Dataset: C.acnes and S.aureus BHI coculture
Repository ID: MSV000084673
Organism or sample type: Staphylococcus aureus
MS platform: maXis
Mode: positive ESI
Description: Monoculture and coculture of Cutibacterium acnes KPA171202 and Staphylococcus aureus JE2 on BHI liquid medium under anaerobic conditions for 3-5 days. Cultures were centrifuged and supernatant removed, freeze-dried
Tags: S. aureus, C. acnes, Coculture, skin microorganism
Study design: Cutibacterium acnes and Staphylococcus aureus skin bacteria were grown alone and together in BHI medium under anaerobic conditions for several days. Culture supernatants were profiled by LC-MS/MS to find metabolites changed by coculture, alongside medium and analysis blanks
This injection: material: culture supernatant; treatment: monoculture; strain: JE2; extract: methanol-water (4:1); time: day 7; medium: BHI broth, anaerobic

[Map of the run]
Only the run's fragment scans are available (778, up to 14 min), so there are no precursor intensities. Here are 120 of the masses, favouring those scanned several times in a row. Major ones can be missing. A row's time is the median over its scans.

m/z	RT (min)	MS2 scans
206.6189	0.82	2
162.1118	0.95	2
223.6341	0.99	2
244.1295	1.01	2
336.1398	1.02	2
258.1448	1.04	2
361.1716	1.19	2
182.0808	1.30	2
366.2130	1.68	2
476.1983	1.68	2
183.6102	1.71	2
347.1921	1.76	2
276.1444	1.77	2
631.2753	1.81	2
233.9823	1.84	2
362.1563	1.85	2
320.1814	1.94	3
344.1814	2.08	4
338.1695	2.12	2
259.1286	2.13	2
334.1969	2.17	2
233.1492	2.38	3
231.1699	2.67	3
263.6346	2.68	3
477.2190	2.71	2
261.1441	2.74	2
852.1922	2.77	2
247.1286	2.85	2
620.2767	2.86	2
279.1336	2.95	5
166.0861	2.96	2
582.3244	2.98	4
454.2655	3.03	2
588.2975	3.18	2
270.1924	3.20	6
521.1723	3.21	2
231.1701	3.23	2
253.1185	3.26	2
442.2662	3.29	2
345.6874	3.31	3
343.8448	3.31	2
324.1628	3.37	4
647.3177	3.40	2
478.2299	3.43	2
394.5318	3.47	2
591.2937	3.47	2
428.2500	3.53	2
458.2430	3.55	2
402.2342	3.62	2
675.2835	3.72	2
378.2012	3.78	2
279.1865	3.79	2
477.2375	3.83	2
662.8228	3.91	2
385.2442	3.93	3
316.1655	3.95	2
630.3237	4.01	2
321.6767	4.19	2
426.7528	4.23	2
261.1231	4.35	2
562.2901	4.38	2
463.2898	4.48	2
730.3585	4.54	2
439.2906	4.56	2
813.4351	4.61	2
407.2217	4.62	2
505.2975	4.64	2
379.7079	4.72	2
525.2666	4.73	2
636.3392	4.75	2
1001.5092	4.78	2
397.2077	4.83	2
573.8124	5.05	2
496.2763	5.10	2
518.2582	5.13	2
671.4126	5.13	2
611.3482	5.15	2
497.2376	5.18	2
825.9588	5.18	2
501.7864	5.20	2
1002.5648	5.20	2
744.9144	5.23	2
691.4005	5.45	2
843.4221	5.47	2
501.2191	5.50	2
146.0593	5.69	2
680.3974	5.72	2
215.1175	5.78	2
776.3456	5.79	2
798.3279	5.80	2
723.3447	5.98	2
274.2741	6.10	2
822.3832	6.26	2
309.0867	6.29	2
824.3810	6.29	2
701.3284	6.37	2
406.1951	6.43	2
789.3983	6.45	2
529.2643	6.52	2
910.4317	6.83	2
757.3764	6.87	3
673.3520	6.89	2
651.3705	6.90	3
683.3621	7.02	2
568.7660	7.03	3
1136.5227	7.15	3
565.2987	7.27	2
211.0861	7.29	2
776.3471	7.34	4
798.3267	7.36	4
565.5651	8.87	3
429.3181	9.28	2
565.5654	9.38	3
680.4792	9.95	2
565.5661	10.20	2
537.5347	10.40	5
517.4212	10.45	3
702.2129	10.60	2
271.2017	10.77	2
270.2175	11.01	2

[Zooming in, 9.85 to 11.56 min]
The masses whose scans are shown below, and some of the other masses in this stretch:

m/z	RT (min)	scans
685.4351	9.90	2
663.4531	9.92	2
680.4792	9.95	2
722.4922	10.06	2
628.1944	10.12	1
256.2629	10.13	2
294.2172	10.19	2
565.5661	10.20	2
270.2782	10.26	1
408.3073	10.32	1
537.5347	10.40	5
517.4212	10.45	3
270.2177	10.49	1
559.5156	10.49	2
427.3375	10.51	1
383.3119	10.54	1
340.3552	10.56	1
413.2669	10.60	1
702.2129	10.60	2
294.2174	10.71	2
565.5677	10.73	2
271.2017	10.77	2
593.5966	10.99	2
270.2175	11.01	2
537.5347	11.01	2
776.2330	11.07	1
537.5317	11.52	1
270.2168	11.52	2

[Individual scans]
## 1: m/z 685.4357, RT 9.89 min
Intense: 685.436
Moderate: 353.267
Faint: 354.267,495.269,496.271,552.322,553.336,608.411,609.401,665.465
Best ion formula, uncertain: C42H63NaO4P+. This ion alone may not settle the call.

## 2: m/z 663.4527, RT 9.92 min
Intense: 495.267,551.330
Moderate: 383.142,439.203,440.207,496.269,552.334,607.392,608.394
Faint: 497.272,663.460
Composition C42H64O4P+; not identified further.

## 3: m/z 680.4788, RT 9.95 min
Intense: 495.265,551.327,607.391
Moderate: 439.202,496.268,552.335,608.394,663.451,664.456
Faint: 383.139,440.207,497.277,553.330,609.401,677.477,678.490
Likely Tris(2,4-di-tert-butylphenyl)phosphate, CC(C)(C)c1ccc(OP(=O)(Oc2ccc(C(C)(C)C)cc2C(C)(C)C)Oc2ccc(C(C)(C)C)cc2C(C)(C)C)c(C(C)(C)C)c1 (C42H63O4P, [M+NH4]+). Estimated probability 0.80.
Structure candidates for C42H63O4P [M+NH4]+, most likely first:
  Tris(2,4-di-tert-butylphenyl)phosphate, CC(C)(C)c1ccc(OP(=O)(Oc2ccc(C(C)(C)C)cc2C(C)(C)C)Oc2ccc(C(C)(C)C)cc2C(C)(C)C)c(C(C)(C)C)c1 80%
  not listed 20%
Peaks:
  664.456 = C42H65O4P+•
  663.451 = C42H64O4P+
  609.401 = C38H58O4P+
  552.335 = C34H49O4P+•
  551.327 = C34H48O4P+
  495.265 = C30H40O4P+
  439.202 = C26H32O4P+
  383.139 = C22H24O4P+

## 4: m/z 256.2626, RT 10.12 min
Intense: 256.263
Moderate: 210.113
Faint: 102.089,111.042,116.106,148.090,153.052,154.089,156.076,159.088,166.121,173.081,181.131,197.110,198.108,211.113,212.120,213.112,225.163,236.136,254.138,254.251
Best ion formula, uncertain: C16H34NO+. This scan alone may not settle the call.

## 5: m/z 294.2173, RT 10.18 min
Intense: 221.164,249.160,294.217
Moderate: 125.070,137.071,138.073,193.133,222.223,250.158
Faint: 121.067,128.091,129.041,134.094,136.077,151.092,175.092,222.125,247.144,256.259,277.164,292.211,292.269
Precursor loses C2H7N to 249.160. By mass alone: 125.070 C6H9N2O+. No formula scored well. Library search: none.

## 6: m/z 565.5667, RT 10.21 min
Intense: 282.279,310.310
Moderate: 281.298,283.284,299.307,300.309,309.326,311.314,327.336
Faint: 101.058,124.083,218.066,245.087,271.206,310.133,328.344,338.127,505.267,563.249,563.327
Likely N-[2-(hexadecanoylamino)ethyl]octadecanamide, CCCCCCCCCCCCCCCCCC(=O)NCCNC(=O)CCCCCCCCCCCCCCC or a close isomer (C36H72N2O2, [M+H]+). Estimated probability 0.73. Likely class: Fatty Acyls. This scan alone may not settle the call.
Peaks:
  327.336 = C20H43N2O+
  310.310 = C20H40NO+
  309.326 = C20H41N2+
  282.279 = C18H36NO+
  101.058 = C5H9O2+

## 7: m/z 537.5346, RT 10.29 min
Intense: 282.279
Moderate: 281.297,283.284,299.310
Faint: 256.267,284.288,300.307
Tentatively N-[2-(hexadecanoylamino)ethyl]hexadecanamide, CCCCCCCCCCCCCCCC(=O)NCCNC(=O)CCCCCCCCCCCCCCC or a related isomer (C34H68N2O2, [M+H]+). Estimated probability 0.52.
Structure candidates for C34H68N2O2 [M+H]+, most likely first:
  N-[2-(hexadecanoylamino)ethyl]hexadecanamide, CCCCCCCCCCCCCCCC(=O)NCCNC(=O)CCCCCCCCCCCCCCC 42%
  not listed 58%
Peaks:
  282.279 = C18H36NO+

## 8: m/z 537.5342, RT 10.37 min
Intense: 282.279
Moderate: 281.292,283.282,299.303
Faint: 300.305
Tentatively N-[2-(hexadecanoylamino)ethyl]hexadecanamide, CCCCCCCCCCCCCCCC(=O)NCCNC(=O)CCCCCCCCCCCCCCC or a related isomer (C34H68N2O2, [M+H]+). This scan alone may not settle the call. Estimated probability 0.68.
Peaks:
  282.279 = C18H36NO+

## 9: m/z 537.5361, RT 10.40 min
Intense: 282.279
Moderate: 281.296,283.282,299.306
Tentatively N-[2-(hexadecanoylamino)ethyl]hexadecanamide, CCCCCCCCCCCCCCCC(=O)NCCNC(=O)CCCCCCCCCCCCCCC or a related isomer (C34H68N2O2, [M+H]+). This scan alone may not settle the call. Estimated probability 0.55.
Peaks:
  282.279 = C18H36NO+

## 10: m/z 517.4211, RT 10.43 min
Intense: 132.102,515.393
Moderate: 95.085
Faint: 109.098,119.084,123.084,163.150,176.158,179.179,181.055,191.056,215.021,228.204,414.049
By mass alone: 132.102 C6H14NO2+, 119.084 C9H11+, 95.085 C7H11+. No formula scored well. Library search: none.

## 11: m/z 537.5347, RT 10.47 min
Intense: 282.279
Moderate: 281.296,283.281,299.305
Composition C34H69N2O2+; not identified further.

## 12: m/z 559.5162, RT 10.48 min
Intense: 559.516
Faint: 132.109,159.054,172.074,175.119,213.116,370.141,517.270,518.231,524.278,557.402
Composition C34H68N2NaO2+; not identified further. This ion alone may not settle the call.

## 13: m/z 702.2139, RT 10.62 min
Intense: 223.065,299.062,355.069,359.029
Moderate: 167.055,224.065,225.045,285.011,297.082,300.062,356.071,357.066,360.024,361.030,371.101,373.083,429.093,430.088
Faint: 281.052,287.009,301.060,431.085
Likely siloxane background ion. Estimated probability 0.95.

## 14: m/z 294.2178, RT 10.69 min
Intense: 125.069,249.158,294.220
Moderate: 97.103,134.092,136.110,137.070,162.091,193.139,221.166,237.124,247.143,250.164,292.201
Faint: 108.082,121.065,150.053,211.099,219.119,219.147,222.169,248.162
Precursor loses C2H7N to 249.158. By mass alone: 121.065 C8H9O+. No formula scored well. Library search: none.

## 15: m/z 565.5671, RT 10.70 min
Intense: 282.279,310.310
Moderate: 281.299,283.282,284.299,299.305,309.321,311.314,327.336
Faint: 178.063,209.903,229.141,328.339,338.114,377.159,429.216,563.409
Likely N-[2-(hexadecanoylamino)ethyl]octadecanamide, CCCCCCCCCCCCCCCCCC(=O)NCCNC(=O)CCCCCCCCCCCCCCC or a close isomer (C36H72N2O2, [M+H]+). This scan alone may not settle the call. Estimated probability 0.74.
Peaks:
  327.336 = C20H43N2O+
  310.310 = C20H40NO+
  299.305 = C18H39N2O+
  282.279 = C18H36NO+

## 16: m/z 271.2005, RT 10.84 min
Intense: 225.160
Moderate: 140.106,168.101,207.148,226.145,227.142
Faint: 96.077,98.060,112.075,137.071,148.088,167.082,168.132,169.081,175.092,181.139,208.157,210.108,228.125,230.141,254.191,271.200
By mass alone: 112.075 C6H10NO+, 98.060 C5H8NO+. No formula scored well. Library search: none.

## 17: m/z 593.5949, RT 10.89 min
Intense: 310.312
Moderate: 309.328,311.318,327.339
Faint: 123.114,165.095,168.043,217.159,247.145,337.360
Best ion formula, uncertain: C38H77N2O2+. This spectrum alone may not be enough to confirm it.

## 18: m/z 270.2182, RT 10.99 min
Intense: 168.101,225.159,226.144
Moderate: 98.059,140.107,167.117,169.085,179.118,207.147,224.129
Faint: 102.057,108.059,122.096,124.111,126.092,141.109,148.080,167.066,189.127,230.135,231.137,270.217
C14H28N3O2+; most likely C14H27N3O2 as [M+H]+. No structure assigned. This scan alone may not settle the call. Estimated probability 0.80.
Peaks:
  270.217 = precursor
  225.159 = C12H21N2O2+
  168.101 = C9H14NO2+
  167.117 = C9H15N2O+
  140.107 = C8H14NO+
  126.092 = C7H12NO+
  124.111 = C8H14N+
  122.096 = C8H12N+

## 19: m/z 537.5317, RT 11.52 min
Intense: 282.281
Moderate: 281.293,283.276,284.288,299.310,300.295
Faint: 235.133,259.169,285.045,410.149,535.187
Best ion formula, uncertain: C34H69N2O2+. This scan alone may not settle the call.

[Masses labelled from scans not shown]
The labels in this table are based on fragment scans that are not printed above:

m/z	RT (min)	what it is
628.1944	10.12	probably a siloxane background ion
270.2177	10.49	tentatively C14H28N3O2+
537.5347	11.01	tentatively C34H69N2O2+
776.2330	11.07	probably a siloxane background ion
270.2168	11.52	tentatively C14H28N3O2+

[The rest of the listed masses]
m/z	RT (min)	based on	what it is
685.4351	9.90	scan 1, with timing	probably [M+Na]+ of the molecule that gives 680.4792 (likely Tris(2,4-di-tert-butylphenyl)phosphate), usually a lab contaminant
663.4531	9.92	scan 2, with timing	probably [M+H]+ of the molecule that gives 680.4792 (likely Tris(2,4-di-tert-butylphenyl)phosphate), usually a lab contaminant
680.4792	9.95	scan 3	likely Tris(2,4-di-tert-butylphenyl)phosphate, C42H63O4P [M+NH4]+, usually a lab contaminant
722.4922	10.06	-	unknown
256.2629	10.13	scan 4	tentatively C16H34NO+
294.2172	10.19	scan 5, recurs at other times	unknown (perhaps background, or a peak's tail)
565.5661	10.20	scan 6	likely N-[2-(hexadecanoylamino)ethyl]octadecanamide or an isomer, C36H72N2O2 [M+H]+, usually a lab contaminant
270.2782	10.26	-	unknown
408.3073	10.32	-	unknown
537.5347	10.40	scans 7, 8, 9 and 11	tentatively N-[2-(hexadecanoylamino)ethyl]hexadecanamide or an isomer, C34H68N2O2 [M+H]+, usually a lab contaminant
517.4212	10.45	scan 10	unknown
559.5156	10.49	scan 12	probably C34H68N2NaO2+
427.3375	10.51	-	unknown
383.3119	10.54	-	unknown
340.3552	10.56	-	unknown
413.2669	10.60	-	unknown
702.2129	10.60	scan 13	probably a siloxane background ion
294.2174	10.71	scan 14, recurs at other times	unknown (perhaps background, or a peak's tail)
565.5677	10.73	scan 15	likely N-[2-(hexadecanoylamino)ethyl]octadecanamide or an isomer, C36H72N2O2 [M+H]+, usually a lab contaminant
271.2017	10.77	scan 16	unknown
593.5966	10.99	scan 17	tentatively C38H77N2O2+
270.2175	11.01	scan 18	probably C14H27N3O2 [M+H]+
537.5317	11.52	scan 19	tentatively C34H69N2O2+

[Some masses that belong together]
- At 9.95 min, 3 masses probably come from one molecule, likely Tris(2,4-di-tert-butylphenyl)phosphate (C42H63O4P), usually a lab contaminant: 680.4792 [M+NH4]+, 663.4531 [M+H]+ and 685.4351 [M+Na]+.